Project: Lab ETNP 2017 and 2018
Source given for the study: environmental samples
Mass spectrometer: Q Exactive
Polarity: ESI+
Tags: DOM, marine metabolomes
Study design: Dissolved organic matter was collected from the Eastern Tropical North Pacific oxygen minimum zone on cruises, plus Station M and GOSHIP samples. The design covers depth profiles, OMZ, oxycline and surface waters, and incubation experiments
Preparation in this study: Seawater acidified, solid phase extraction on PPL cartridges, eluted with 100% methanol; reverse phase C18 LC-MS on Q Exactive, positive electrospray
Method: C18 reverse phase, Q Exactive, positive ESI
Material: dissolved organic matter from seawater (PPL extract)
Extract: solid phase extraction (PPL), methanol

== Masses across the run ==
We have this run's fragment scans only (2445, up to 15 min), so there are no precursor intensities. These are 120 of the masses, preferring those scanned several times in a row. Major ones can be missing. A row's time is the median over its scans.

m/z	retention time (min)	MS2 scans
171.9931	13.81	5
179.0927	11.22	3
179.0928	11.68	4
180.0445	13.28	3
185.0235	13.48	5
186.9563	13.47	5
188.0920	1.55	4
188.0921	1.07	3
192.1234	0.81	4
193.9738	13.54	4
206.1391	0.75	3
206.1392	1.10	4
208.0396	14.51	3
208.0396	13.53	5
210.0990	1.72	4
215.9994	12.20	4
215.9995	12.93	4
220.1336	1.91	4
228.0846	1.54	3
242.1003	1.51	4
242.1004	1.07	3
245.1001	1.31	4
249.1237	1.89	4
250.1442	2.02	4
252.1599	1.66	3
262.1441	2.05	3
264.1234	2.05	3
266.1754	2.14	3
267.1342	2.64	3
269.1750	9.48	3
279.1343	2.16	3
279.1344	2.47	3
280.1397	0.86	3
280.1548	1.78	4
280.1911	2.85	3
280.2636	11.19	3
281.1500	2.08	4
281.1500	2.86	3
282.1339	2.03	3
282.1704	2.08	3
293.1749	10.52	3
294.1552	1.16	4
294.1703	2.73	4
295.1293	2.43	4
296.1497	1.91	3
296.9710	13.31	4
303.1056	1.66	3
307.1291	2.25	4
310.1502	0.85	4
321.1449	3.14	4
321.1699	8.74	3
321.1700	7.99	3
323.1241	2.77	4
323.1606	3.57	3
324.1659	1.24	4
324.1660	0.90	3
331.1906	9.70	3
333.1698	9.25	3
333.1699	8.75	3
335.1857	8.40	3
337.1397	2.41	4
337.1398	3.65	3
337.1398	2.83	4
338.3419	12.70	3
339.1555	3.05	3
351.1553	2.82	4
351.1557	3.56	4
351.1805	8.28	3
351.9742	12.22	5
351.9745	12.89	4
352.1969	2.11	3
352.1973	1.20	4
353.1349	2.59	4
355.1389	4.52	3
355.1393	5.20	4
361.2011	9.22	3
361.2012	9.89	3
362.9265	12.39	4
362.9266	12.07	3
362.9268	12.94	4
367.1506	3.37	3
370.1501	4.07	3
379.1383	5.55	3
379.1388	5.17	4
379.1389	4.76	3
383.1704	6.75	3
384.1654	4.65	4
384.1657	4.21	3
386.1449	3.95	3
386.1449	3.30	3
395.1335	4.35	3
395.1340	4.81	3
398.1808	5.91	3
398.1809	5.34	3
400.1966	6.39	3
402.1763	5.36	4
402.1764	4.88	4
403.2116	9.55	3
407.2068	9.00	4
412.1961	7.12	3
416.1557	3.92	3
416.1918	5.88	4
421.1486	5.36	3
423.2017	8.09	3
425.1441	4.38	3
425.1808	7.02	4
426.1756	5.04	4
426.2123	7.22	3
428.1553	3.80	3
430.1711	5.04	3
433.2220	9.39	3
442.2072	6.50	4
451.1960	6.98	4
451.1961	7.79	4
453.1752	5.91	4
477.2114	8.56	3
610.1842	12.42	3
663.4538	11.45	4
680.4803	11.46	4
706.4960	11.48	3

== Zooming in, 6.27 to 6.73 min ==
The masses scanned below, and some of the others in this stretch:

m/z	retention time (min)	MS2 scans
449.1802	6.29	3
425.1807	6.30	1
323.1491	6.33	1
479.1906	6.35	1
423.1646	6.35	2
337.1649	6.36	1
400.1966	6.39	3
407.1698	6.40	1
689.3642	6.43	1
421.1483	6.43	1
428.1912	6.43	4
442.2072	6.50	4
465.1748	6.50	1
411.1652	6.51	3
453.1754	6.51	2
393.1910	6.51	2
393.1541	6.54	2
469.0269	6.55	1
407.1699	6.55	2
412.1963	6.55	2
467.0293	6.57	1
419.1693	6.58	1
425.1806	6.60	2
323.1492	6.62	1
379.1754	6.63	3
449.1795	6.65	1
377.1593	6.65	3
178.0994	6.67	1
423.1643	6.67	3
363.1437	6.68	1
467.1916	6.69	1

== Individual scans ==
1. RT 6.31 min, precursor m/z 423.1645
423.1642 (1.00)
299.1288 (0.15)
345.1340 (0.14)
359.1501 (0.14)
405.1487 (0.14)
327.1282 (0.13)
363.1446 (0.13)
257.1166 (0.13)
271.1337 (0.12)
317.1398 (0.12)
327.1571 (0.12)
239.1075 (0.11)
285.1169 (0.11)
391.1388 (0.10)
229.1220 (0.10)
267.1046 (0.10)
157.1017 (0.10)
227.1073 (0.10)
Ion C21H27O9+, likely [M+H]+ of C21H26O9; structure open. Estimated probability 0.84.
Peak formulas, by exact mass: 157.1017 = C12H13+; 227.1073 = C15H15O2+; 229.1220 = C15H17O2+; 239.1075 = C16H15O2+; 271.1337 = C17H19O3+; 299.1288 = C18H19O4+; 345.1340 = C19H21O6+ loss of C2H6O3; 359.1501 = C20H23O6+ loss of CH2O2 + H2O; 363.1446 = C19H23O7+ loss of C2H4O2; 391.1388 = C20H23O8+ loss of CH4O; 423.1642 = C21H27O9+ (precursor)

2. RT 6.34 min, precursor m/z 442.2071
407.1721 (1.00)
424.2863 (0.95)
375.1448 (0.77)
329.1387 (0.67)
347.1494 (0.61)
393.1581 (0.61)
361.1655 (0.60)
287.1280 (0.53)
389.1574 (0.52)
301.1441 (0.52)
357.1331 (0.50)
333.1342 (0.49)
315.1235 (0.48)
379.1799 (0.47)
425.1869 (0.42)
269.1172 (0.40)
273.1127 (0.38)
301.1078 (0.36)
Ion C21H32NO9+, likely [M+NH4]+ of C21H28O9; structure open. Estimated probability 0.97.
Peak formulas, by exact mass: 301.1441 = C18H21O4+; 315.1235 = C18H19O5+; 329.1387 = C19H21O5+; 333.1342 = C18H21O6+; 347.1494 = C19H23O6+; 357.1331 = C20H21O6+; 361.1655 = C20H25O6+; 375.1448 = C20H23O7+

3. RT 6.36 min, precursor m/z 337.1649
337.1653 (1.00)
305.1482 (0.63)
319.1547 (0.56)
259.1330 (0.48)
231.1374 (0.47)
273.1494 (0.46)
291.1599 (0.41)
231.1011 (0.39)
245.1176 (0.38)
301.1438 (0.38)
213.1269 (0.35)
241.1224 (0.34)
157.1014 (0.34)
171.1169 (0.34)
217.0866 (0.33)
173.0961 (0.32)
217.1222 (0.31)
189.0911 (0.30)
Ion C18H25O6+, likely [M+H]+ of C18H24O6; structure open. Estimated probability 0.92.
Peak formulas, by exact mass: 157.1014 = C12H13+; 171.1169 = C13H15+; 173.0961 = C12H13O+; 189.0911 = C12H13O2+; 213.1269 = C15H17O+; 217.0866 = C13H13O3+; 217.1222 = C14H17O2+; 231.1011 = C14H15O3+; 231.1374 = C15H19O2+; 241.1224 = C16H17O2+; 245.1176 = C15H17O3+ loss of C3H8O3; 259.1330 = C16H19O3+ loss of C2H6O3; 273.1494 = C17H21O3+ loss of CH2O2 + H2O; 291.1599 = C17H23O4+ loss of CH2O2; 301.1438 = C18H21O4+ loss of 2 H2O; 319.1547 = C18H23O5+ loss of H2O; 337.1653 = C18H25O6+ (precursor)

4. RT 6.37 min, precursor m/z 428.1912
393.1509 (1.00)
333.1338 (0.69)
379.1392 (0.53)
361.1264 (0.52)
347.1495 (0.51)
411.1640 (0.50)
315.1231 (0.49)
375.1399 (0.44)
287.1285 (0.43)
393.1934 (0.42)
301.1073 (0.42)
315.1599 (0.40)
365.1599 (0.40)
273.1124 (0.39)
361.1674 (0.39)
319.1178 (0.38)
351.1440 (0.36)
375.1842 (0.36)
Ion C20H30NO9+, likely [M+NH4]+ of C20H26O9; structure open. Estimated probability 0.95.
Peak formulas, by exact mass: 287.1285 = C17H19O4+; 301.1073 = C17H17O5+; 315.1231 = C18H19O5+; 315.1599 = C19H23O4+; 319.1178 = C17H19O6+; 333.1338 = C18H21O6+; 347.1495 = C19H23O6+; 351.1440 = C18H23O7+ loss of C2H7NO2; 365.1599 = C19H25O7+ loss of CH5NO2; 379.1392 = C19H23O8+

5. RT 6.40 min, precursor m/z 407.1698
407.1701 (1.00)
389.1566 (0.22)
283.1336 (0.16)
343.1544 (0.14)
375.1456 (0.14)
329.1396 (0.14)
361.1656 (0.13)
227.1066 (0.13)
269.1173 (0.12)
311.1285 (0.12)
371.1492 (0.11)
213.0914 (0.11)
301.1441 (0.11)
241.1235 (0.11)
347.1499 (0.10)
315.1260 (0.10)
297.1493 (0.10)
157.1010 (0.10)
Ion C21H27O8+, likely [M+H]+ of C21H26O8; structure open. Estimated probability 0.85.
Peak formulas, by exact mass: 157.1010 = C12H13+; 213.0914 = C14H13O2+; 227.1066 = C15H15O2+; 241.1235 = C16H17O2+; 269.1173 = C17H17O3+; 283.1336 = C18H19O3+; 297.1493 = C19H21O3+; 301.1441 = C18H21O4+; 311.1285 = C19H19O4+; 329.1396 = C19H21O5+ loss of C2H6O3; 343.1544 = C20H23O5+ loss of CH2O2 + H2O; 347.1499 = C19H23O6+ loss of C2H4O2; 361.1656 = C20H25O6+ loss of CH2O2; 371.1492 = C21H23O6+ loss of 2 H2O; 407.1701 = C21H27O8+ (precursor)

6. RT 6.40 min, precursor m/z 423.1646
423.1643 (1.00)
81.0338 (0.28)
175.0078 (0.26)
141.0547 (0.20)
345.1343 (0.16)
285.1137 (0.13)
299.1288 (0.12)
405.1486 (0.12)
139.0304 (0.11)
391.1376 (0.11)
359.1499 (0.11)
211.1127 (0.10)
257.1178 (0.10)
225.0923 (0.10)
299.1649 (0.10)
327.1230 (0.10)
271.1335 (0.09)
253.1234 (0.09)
Ion C21H27O9+, likely [M+H]+ of C21H26O9; structure open. Estimated probability 0.89.
Peak formulas, by exact mass: 81.0338 = C5H5O+; 141.0547 = C7H9O3+; 211.1127 = C15H15O+; 225.0923 = C15H13O2+; 253.1234 = C17H17O2+; 257.1178 = C16H17O3+; 271.1335 = C17H19O3+; 299.1288 = C18H19O4+; 299.1649 = C19H23O3+; 327.1230 = C19H19O5+; 345.1343 = C19H21O6+ loss of C2H6O3; 359.1499 = C20H23O6+ loss of CH2O2 + H2O; 423.1643 = C21H27O9+ (precursor)

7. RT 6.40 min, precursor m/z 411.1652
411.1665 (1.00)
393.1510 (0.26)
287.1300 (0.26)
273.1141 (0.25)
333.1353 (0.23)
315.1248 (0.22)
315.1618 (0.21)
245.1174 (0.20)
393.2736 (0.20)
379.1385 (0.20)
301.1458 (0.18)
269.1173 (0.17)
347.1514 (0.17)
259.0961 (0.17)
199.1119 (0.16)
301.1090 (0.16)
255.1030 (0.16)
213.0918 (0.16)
Ion C20H27O9+, likely [M+H]+ of C20H26O9; structure open. This scan alone may not settle the call. Estimated probability 0.90.
Peak formulas, by exact mass: 199.1119 = C14H15O+; 213.0918 = C14H13O2+; 245.1174 = C15H17O3+; 259.0961 = C15H15O4+; 269.1173 = C17H17O3+; 379.1385 = C19H23O8+ loss of CH4O; 411.1665 = C20H27O9+ (precursor)

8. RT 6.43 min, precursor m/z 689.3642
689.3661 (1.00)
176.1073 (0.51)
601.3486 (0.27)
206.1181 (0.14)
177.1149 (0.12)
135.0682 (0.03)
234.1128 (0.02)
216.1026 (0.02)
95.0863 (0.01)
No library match. Formula candidates: C36H53N2O11+, score 0.13.

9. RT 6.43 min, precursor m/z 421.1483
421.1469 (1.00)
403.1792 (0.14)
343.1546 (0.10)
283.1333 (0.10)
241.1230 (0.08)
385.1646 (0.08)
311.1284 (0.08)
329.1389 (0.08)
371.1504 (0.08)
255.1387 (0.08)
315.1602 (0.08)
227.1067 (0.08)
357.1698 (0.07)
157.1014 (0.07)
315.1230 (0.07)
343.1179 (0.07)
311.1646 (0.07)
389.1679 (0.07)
Ion formula probably C19H26NaO9+. This ion alone may not settle the call. Estimated probability 0.68.
Peak formulas, by exact mass: 157.1014 = C12H13+; 227.1067 = C15H15O2+; 241.1230 = C16H17O2+; 255.1387 = C17H19O2+; 283.1333 = C18H19O3+; 315.1230 = C18H19O5+; 329.1389 = C19H21O5+; 343.1179 = C19H19O6+; 421.1469 = C19H26NaO9+ (precursor)

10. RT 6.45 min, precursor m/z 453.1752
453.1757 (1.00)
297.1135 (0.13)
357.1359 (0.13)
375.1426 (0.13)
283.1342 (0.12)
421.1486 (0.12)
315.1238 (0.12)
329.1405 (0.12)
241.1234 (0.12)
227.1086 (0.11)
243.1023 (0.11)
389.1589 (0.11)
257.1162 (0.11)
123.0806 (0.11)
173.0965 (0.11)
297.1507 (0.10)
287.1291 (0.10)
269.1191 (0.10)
Ion C22H29O10+, likely [M+H]+ of C22H28O10; structure open. This scan alone may not settle the call. Estimated probability 0.80.
Peak formulas, by exact mass: 123.0806 = C8H11O+; 173.0965 = C12H13O+; 241.1234 = C16H17O2+; 243.1023 = C15H15O3+; 283.1342 = C18H19O3+; 287.1291 = C17H19O4+; 315.1238 = C18H19O5+; 389.1589 = C21H25O7+ loss of CH2O2 + H2O; 453.1757 = C22H29O10+ (precursor)

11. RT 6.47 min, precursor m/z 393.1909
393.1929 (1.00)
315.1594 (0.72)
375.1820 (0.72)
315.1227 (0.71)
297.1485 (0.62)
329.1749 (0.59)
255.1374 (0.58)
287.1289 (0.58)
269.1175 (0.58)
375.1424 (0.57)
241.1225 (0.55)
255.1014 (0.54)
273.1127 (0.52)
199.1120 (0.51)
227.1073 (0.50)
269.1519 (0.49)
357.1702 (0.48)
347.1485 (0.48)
Ion C21H29O7+, likely [M+H]+ of C21H28O7; structure open. Estimated probability 0.87.
Peak formulas, by exact mass: 199.1120 = C14H15O+; 227.1073 = C15H15O2+; 241.1225 = C16H17O2+; 255.1374 = C17H19O2+; 273.1127 = C16H17O4+; 287.1289 = C17H19O4+; 297.1485 = C19H21O3+; 315.1227 = C18H19O5+; 315.1594 = C19H23O4+ loss of C2H6O3; 329.1749 = C20H25O4+ loss of CH2O2 + H2O; 347.1485 = C19H23O6+ loss of C2H6O; 357.1702 = C21H25O5+ loss of 2 H2O; 393.1929 = C21H29O7+ (precursor)

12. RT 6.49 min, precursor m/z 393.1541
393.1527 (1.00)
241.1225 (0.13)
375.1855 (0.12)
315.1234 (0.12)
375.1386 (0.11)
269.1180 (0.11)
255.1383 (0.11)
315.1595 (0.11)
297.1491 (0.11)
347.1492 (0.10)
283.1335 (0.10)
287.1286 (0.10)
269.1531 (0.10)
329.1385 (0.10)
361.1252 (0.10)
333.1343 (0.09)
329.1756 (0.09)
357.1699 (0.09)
Ion C20H25O8+, likely [M+H]+ of C20H24O8; structure open. Estimated probability 0.84.
Peak formulas, by exact mass: 241.1225 = C16H17O2+; 255.1383 = C17H19O2+; 269.1180 = C17H17O3+; 269.1531 = C18H21O2+; 283.1335 = C18H19O3+; 287.1286 = C17H19O4+; 297.1491 = C19H21O3+ loss of CH4O5; 315.1234 = C18H19O5+ loss of C2H6O3; 315.1595 = C19H23O4+ loss of CH2O4; 329.1385 = C19H21O5+ loss of CH2O2 + H2O; 333.1343 = C18H21O6+ loss of C2H4O2; 347.1492 = C19H23O6+ loss of CH2O2; 393.1527 = C20H25O8+ (precursor)

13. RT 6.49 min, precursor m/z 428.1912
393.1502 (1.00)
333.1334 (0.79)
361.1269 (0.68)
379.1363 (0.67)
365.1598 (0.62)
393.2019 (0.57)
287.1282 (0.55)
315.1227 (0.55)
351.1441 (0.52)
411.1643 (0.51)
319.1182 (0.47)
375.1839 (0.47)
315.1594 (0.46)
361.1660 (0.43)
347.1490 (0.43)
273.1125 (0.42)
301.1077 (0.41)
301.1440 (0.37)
Ion C20H30NO9+, likely [M+NH4]+ of C20H26O9; structure open. Estimated probability 0.95.
Peak formulas, by exact mass: 287.1282 = C17H19O4+; 301.1077 = C17H17O5+; 301.1440 = C18H21O4+; 315.1227 = C18H19O5+; 315.1594 = C19H23O4+; 319.1182 = C17H19O6+; 333.1334 = C18H21O6+; 347.1490 = C19H23O6+; 351.1441 = C18H23O7+ loss of C2H7NO2; 365.1598 = C19H25O7+ loss of CH5NO2; 411.1643 = C20H27O9+ loss of NH3

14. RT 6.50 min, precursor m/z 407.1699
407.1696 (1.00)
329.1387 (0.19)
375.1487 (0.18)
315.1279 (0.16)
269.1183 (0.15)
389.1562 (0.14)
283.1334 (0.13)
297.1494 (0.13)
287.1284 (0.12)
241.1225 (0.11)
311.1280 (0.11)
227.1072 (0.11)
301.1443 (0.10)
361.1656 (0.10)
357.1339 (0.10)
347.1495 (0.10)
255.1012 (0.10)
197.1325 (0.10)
Ion C21H27O8+, likely [M+H]+ of C21H26O8; structure open. Estimated probability 0.86.
Peak formulas, by exact mass: 197.1325 = C15H17+; 227.1072 = C15H15O2+; 241.1225 = C16H17O2+; 255.1012 = C16H15O3+; 269.1183 = C17H17O3+; 283.1334 = C18H19O3+; 287.1284 = C17H19O4+; 297.1494 = C19H21O3+; 301.1443 = C18H21O4+; 311.1280 = C19H19O4+; 329.1387 = C19H21O5+ loss of C2H6O3; 347.1495 = C19H23O6+ loss of C2H4O2; 357.1339 = C20H21O6+; 361.1656 = C20H25O6+ loss of CH2O2; 407.1696 = C21H27O8+ (precursor)

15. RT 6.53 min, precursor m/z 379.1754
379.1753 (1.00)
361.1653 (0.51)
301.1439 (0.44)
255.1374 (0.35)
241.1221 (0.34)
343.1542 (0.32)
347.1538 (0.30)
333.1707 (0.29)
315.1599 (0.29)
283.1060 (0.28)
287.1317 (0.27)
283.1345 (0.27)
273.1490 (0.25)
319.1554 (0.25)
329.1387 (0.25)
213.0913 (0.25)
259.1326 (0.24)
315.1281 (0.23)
Ion C20H27O7+, likely [M+H]+ of C20H26O7; structure open. Estimated probability 0.89.
Peak formulas, by exact mass: 213.0913 = C14H13O2+; 241.1221 = C16H17O2+; 255.1374 = C17H19O2+; 259.1326 = C16H19O3+; 273.1490 = C17H21O3+; 301.1439 = C18H21O4+ loss of C2H6O3; 315.1599 = C19H23O4+ loss of CH2O2 + H2O; 319.1554 = C18H23O5+ loss of C2H4O2; 329.1387 = C19H21O5+; 333.1707 = C19H25O5+ loss of CH2O2; 343.1542 = C20H23O5+ loss of 2 H2O; 361.1653 = C20H25O6+ loss of H2O; 379.1753 = C20H27O7+ (precursor)

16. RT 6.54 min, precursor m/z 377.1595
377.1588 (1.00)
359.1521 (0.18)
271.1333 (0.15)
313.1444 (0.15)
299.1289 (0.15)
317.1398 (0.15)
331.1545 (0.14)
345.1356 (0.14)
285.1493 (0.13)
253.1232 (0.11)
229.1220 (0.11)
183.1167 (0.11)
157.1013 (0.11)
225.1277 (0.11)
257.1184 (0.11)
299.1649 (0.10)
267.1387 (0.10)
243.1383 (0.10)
Composition C20H25O7+; not identified further. Estimated probability 1.00.
Peak formulas, by exact mass: 157.1013 = C12H13+; 183.1167 = C14H15+; 225.1277 = C16H17O+; 229.1220 = C15H17O2+; 243.1383 = C16H19O2+; 253.1232 = C17H17O2+; 257.1184 = C16H17O3+; 267.1387 = C18H19O2+; 271.1333 = C17H19O3+; 285.1493 = C18H21O3+ loss of C2H4O4; 299.1289 = C18H19O4+ loss of C2H6O3; 299.1649 = C19H23O3+ loss of CH2O4; 313.1444 = C19H21O4+ loss of CH2O2 + H2O; 331.1545 = C19H23O5+ loss of CH2O2; 377.1588 = C20H25O7+ (precursor)

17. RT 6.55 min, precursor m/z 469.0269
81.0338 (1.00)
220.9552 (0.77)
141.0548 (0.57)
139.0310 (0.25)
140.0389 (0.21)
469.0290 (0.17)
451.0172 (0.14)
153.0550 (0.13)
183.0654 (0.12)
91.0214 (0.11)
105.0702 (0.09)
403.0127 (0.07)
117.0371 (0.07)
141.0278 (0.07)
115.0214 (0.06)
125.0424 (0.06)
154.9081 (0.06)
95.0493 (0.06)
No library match. No formula scored well. Neutral losses: H2O to 451.0172. By mass alone: 153.0550 C8H9O3+, 141.0548 C7H9O3+, 105.0702 C8H9+, 95.0493 C6H7O+, 81.0338 C5H5O+.

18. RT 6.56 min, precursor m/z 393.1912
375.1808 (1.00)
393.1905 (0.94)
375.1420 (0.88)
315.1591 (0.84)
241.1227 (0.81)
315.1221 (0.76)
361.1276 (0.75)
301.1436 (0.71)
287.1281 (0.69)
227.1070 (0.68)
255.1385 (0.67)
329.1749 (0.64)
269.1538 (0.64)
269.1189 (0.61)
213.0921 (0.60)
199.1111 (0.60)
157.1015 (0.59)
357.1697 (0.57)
Ion C21H29O7+, likely [M+H]+ of C21H28O7; structure open. Estimated probability 0.86.
Peak formulas, by exact mass: 157.1015 = C12H13+; 199.1111 = C14H15O+; 213.0921 = C14H13O2+; 227.1070 = C15H15O2+; 241.1227 = C16H17O2+; 255.1385 = C17H19O2+; 269.1538 = C18H21O2+; 287.1281 = C17H19O4+; 301.1436 = C18H21O4+ loss of C3H8O3; 315.1591 = C19H23O4+ loss of C2H6O3; 329.1749 = C20H25O4+ loss of CH2O2 + H2O; 357.1697 = C21H25O5+ loss of 2 H2O; 375.1808 = C21H27O6+ loss of H2O; 393.1905 = C21H29O7+ (precursor)

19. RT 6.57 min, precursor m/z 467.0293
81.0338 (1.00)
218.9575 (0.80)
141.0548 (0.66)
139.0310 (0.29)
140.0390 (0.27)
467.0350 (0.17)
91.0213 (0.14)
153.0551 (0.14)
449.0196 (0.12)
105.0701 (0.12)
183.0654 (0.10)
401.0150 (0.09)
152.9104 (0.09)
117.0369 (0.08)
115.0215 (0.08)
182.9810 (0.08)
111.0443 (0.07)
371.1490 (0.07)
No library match. No formula scored well. Neutral losses: H2O to 449.0196. By mass alone: 153.0551 C8H9O3+, 141.0548 C7H9O3+, 111.0443 C6H7O2+, 105.0701 C8H9+, 81.0338 C5H5O+.

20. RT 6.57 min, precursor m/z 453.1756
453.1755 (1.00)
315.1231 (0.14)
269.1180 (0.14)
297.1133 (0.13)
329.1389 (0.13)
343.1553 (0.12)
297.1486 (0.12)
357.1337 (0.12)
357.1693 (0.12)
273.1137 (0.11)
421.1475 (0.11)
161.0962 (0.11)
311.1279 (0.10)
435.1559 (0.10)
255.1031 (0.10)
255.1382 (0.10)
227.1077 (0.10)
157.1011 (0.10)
Ion formula probably C22H29O10+. Estimated probability 0.80.
Peak formulas, by exact mass: 157.1011 = C12H13+; 161.0962 = C11H13O+; 227.1077 = C15H15O2+; 255.1382 = C17H19O2+; 269.1180 = C17H17O3+; 297.1486 = C19H21O3+; 311.1279 = C19H19O4+; 315.1231 = C18H19O5+; 329.1389 = C19H21O5+; 343.1553 = C20H23O5+; 357.1337 = C20H21O6+; 357.1693 = C21H25O5+ loss of CH4O5; 453.1755 = C22H29O10+ (precursor)

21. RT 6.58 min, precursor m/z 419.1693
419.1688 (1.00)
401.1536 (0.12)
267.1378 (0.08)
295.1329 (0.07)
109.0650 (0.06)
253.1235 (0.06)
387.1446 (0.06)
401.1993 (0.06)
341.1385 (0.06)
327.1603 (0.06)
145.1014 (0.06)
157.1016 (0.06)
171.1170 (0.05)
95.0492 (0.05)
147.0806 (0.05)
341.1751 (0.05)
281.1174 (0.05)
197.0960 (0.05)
Ion formula probably C22H27O8+. This scan alone may not settle the call. Estimated probability 0.88.
Peak formulas, by exact mass: 95.0492 = C6H7O+; 109.0650 = C7H9O+; 145.1014 = C11H13+; 147.0806 = C10H11O+; 157.1016 = C12H13+; 171.1170 = C13H15+; 197.0960 = C14H13O+; 253.1235 = C17H17O2+; 267.1378 = C18H19O2+; 281.1174 = C18H17O3+; 295.1329 = C19H19O3+; 327.1603 = C20H23O4+ loss of C2H4O4; 341.1385 = C20H21O5+ loss of C2H6O3; 341.1751 = C21H25O4+ loss of CH2O4; 387.1446 = C21H23O7+ loss of CH4O; 419.1688 = C22H27O8+ (precursor)

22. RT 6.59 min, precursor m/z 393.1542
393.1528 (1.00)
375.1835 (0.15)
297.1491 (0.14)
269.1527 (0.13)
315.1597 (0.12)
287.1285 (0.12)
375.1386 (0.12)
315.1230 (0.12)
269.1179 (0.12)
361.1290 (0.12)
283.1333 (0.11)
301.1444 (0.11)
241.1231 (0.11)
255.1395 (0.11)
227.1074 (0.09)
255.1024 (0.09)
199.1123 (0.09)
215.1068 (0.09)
Ion C20H25O8+, likely [M+H]+ of C20H24O8; structure open. Estimated probability 0.84.
Peak formulas, by exact mass: 199.1123 = C14H15O+; 215.1068 = C14H15O2+; 227.1074 = C15H15O2+; 241.1231 = C16H17O2+; 255.1024 = C16H15O3+; 269.1179 = C17H17O3+; 283.1333 = C18H19O3+; 287.1285 = C17H19O4+; 297.1491 = C19H21O3+ loss of CH4O5; 301.1444 = C18H21O4+ loss of C2H4O4; 315.1230 = C18H19O5+ loss of C2H6O3; 315.1597 = C19H23O4+ loss of CH2O4; 361.1290 = C19H21O7+ loss of CH4O; 393.1528 = C20H25O8+ (precursor)

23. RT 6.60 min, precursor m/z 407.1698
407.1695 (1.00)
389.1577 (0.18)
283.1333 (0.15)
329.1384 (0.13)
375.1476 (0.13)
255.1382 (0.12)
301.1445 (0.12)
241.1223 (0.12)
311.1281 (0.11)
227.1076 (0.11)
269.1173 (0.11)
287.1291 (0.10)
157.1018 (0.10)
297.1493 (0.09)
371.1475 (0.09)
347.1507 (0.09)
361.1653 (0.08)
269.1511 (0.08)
Ion C21H27O8+, likely [M+H]+ of C21H26O8; structure open. Estimated probability 0.92.
Peak formulas, by exact mass: 157.1018 = C12H13+; 227.1076 = C15H15O2+; 241.1223 = C16H17O2+; 255.1382 = C17H19O2+; 269.1173 = C17H17O3+; 283.1333 = C18H19O3+; 287.1291 = C17H19O4+; 297.1493 = C19H21O3+; 301.1445 = C18H21O4+; 311.1281 = C19H19O4+; 329.1384 = C19H21O5+ loss of C2H6O3; 361.1653 = C20H25O6+ loss of CH2O2; 407.1695 = C21H27O8+ (precursor)

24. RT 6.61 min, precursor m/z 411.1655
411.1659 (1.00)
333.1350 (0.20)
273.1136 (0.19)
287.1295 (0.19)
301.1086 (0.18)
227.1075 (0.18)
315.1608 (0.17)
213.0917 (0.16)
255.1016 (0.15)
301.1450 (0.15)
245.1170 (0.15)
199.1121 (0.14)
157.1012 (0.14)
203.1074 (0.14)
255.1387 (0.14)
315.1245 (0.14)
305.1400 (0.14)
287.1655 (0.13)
Ion C20H27O9+, likely [M+H]+ of C20H26O9; structure open. Estimated probability 0.88.
Peak formulas, by exact mass: 157.1012 = C12H13+; 199.1121 = C14H15O+; 203.1074 = C13H15O2+; 213.0917 = C14H13O2+; 227.1075 = C15H15O2+; 245.1170 = C15H17O3+; 255.1387 = C17H19O2+; 287.1655 = C18H23O3+; 411.1659 = C20H27O9+ (precursor)

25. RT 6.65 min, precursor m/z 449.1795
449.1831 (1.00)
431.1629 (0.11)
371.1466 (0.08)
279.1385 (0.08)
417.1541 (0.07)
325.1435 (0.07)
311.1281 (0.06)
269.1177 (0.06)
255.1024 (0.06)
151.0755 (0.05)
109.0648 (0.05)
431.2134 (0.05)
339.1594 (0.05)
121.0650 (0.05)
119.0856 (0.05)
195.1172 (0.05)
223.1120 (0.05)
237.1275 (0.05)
Ion formula probably C23H29O9+. This scan alone may not settle the call. Estimated probability 0.80.
Peak formulas, by exact mass: 109.0648 = C7H9O+; 119.0856 = C9H11+; 121.0650 = C8H9O+; 151.0755 = C9H11O2+; 195.1172 = C15H15+; 223.1120 = C16H15O+; 237.1275 = C17H17O+; 255.1024 = C16H15O3+; 269.1177 = C17H17O3+; 279.1385 = C19H19O2+; 311.1281 = C19H19O4+; 325.1435 = C20H21O4+; 339.1594 = C21H23O4+; 417.1541 = C22H25O8+ loss of CH4O; 449.1831 = C23H29O9+ (precursor)

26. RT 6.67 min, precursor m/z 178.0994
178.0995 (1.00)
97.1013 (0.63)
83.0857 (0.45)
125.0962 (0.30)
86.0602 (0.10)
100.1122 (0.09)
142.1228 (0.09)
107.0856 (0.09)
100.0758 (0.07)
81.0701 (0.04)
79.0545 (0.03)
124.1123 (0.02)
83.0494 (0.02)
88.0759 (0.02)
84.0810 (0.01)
Tentatively 8-chlorooctanamide, NC(=O)CCCCCCCCl (C8H16ClNO, [M+H]+). Estimated probability 0.64. Likely class: Fatty Acyls.
Peak formulas, by exact mass: 79.0545 = C6H7+; 81.0701 = C6H9+; 83.0857 = C6H11+ loss of C2H6ClNO; 86.0602 = C4H8NO+ loss of C4H9Cl; 97.1013 = C7H13+ loss of CH4ClNO; 100.0758 = C5H10NO+ loss of C3H7Cl; 100.1122 = C6H14N+ loss of C2H3ClO; 142.1228 = C8H16NO+ loss of HCl; 178.0995 = C8H17ClNO+ (precursor)
Chance of each structure for C8H16ClNO [M+H]+: 0.64 8-chlorooctanamide, NC(=O)CCCCCCCCl; 0.36 something else

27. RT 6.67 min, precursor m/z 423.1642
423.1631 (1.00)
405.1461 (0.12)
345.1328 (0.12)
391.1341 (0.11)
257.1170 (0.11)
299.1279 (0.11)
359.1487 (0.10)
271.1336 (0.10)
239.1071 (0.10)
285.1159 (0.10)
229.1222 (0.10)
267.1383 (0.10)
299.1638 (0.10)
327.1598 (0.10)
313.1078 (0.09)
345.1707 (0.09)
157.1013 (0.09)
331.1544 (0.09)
Composition C21H27O9+; not identified further. This scan alone may not settle the call. Estimated probability 0.93.
Peak formulas, by exact mass: 157.1013 = C12H13+; 229.1222 = C15H17O2+; 239.1071 = C16H15O2+; 257.1170 = C16H17O3+; 267.1383 = C18H19O2+; 271.1336 = C17H19O3+; 299.1279 = C18H19O4+; 299.1638 = C19H23O3+; 313.1078 = C18H17O5+; 327.1598 = C20H23O4+ loss of CH4O5; 331.1544 = C19H23O5+ loss of C2H4O4; 345.1328 = C19H21O6+ loss of C2H6O3; 345.1707 = C20H25O5+ loss of CH2O4; 359.1487 = C20H23O6+ loss of CH2O2 + H2O; 423.1631 = C21H27O9+ (precursor)

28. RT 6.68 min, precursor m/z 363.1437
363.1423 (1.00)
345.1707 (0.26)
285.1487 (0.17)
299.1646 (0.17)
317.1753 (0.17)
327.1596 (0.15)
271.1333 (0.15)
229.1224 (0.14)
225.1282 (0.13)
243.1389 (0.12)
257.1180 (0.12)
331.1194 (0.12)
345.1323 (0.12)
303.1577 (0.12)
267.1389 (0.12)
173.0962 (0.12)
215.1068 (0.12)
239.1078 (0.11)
Ion C19H23O7+, likely [M+H]+ of C19H22O7; structure open. Estimated probability 0.88.
Peak formulas, by exact mass: 173.0962 = C12H13O+; 215.1068 = C14H15O2+; 225.1282 = C16H17O+; 229.1224 = C15H17O2+; 239.1078 = C16H15O2+; 243.1389 = C16H19O2+; 257.1180 = C16H17O3+; 267.1389 = C18H19O2+ loss of CH4O5; 271.1333 = C17H19O3+ loss of C2H4O4; 285.1487 = C18H21O3+ loss of CH2O4; 363.1423 = C19H23O7+ (precursor)

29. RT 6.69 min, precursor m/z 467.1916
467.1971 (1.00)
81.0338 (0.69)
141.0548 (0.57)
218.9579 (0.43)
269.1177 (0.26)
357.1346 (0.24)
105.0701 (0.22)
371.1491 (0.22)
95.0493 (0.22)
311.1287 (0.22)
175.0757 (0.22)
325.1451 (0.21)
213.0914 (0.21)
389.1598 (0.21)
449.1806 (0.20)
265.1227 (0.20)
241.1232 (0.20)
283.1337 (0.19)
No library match. No formula scored well. Neutral losses: H2O to 449.1806. By mass alone: 141.0548 C7H9O3+, 105.0701 C8H9+, 95.0493 C6H7O+, 81.0338 C5H5O+.

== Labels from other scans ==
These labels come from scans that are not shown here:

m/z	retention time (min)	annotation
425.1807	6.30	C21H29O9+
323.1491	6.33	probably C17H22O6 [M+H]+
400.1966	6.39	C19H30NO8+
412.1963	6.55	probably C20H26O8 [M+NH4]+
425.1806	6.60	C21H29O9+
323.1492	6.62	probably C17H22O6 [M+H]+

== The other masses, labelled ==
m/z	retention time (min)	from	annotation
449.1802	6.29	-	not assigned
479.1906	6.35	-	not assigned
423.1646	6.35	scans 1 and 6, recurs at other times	probably C21H26O9 [M+H]+ (perhaps background, or a peak's tail)
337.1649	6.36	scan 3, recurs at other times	probably C18H24O6 [M+H]+ (perhaps background, or a peak's tail)
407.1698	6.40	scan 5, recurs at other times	probably C21H26O8 [M+H]+ (perhaps background, or a peak's tail)
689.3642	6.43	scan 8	not assigned
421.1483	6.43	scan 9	tentatively C19H26NaO9+
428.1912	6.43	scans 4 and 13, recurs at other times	probably C20H26O9 [M+NH4]+ (perhaps background, or a peak's tail)
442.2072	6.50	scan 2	probably C21H28O9 [M+NH4]+
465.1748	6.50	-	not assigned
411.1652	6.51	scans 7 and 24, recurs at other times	probably C20H26O9 [M+H]+ (perhaps background, or a peak's tail)
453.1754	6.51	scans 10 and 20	probably C22H28O10 [M+H]+
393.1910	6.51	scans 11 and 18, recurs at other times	probably C21H28O7 [M+H]+ (perhaps background, or a peak's tail)
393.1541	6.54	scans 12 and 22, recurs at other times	probably C20H24O8 [M+H]+ (perhaps background, or a peak's tail)
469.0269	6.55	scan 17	not assigned
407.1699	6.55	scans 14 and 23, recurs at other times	probably C21H26O8 [M+H]+ (perhaps background, or a peak's tail)
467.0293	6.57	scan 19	not assigned
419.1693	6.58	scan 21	tentatively C22H27O8+
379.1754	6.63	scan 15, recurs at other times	probably C20H26O7 [M+H]+ (perhaps background, or a peak's tail)
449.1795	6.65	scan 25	tentatively C23H29O9+
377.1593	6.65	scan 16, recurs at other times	C20H25O7+ (perhaps background, or a peak's tail)
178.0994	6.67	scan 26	tentatively 8-chlorooctanamide, C8H16ClNO [M+H]+
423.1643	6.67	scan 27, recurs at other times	probably C21H27O9+ (perhaps background, or a peak's tail)
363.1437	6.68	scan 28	probably C19H22O7 [M+H]+
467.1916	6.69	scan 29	not assigned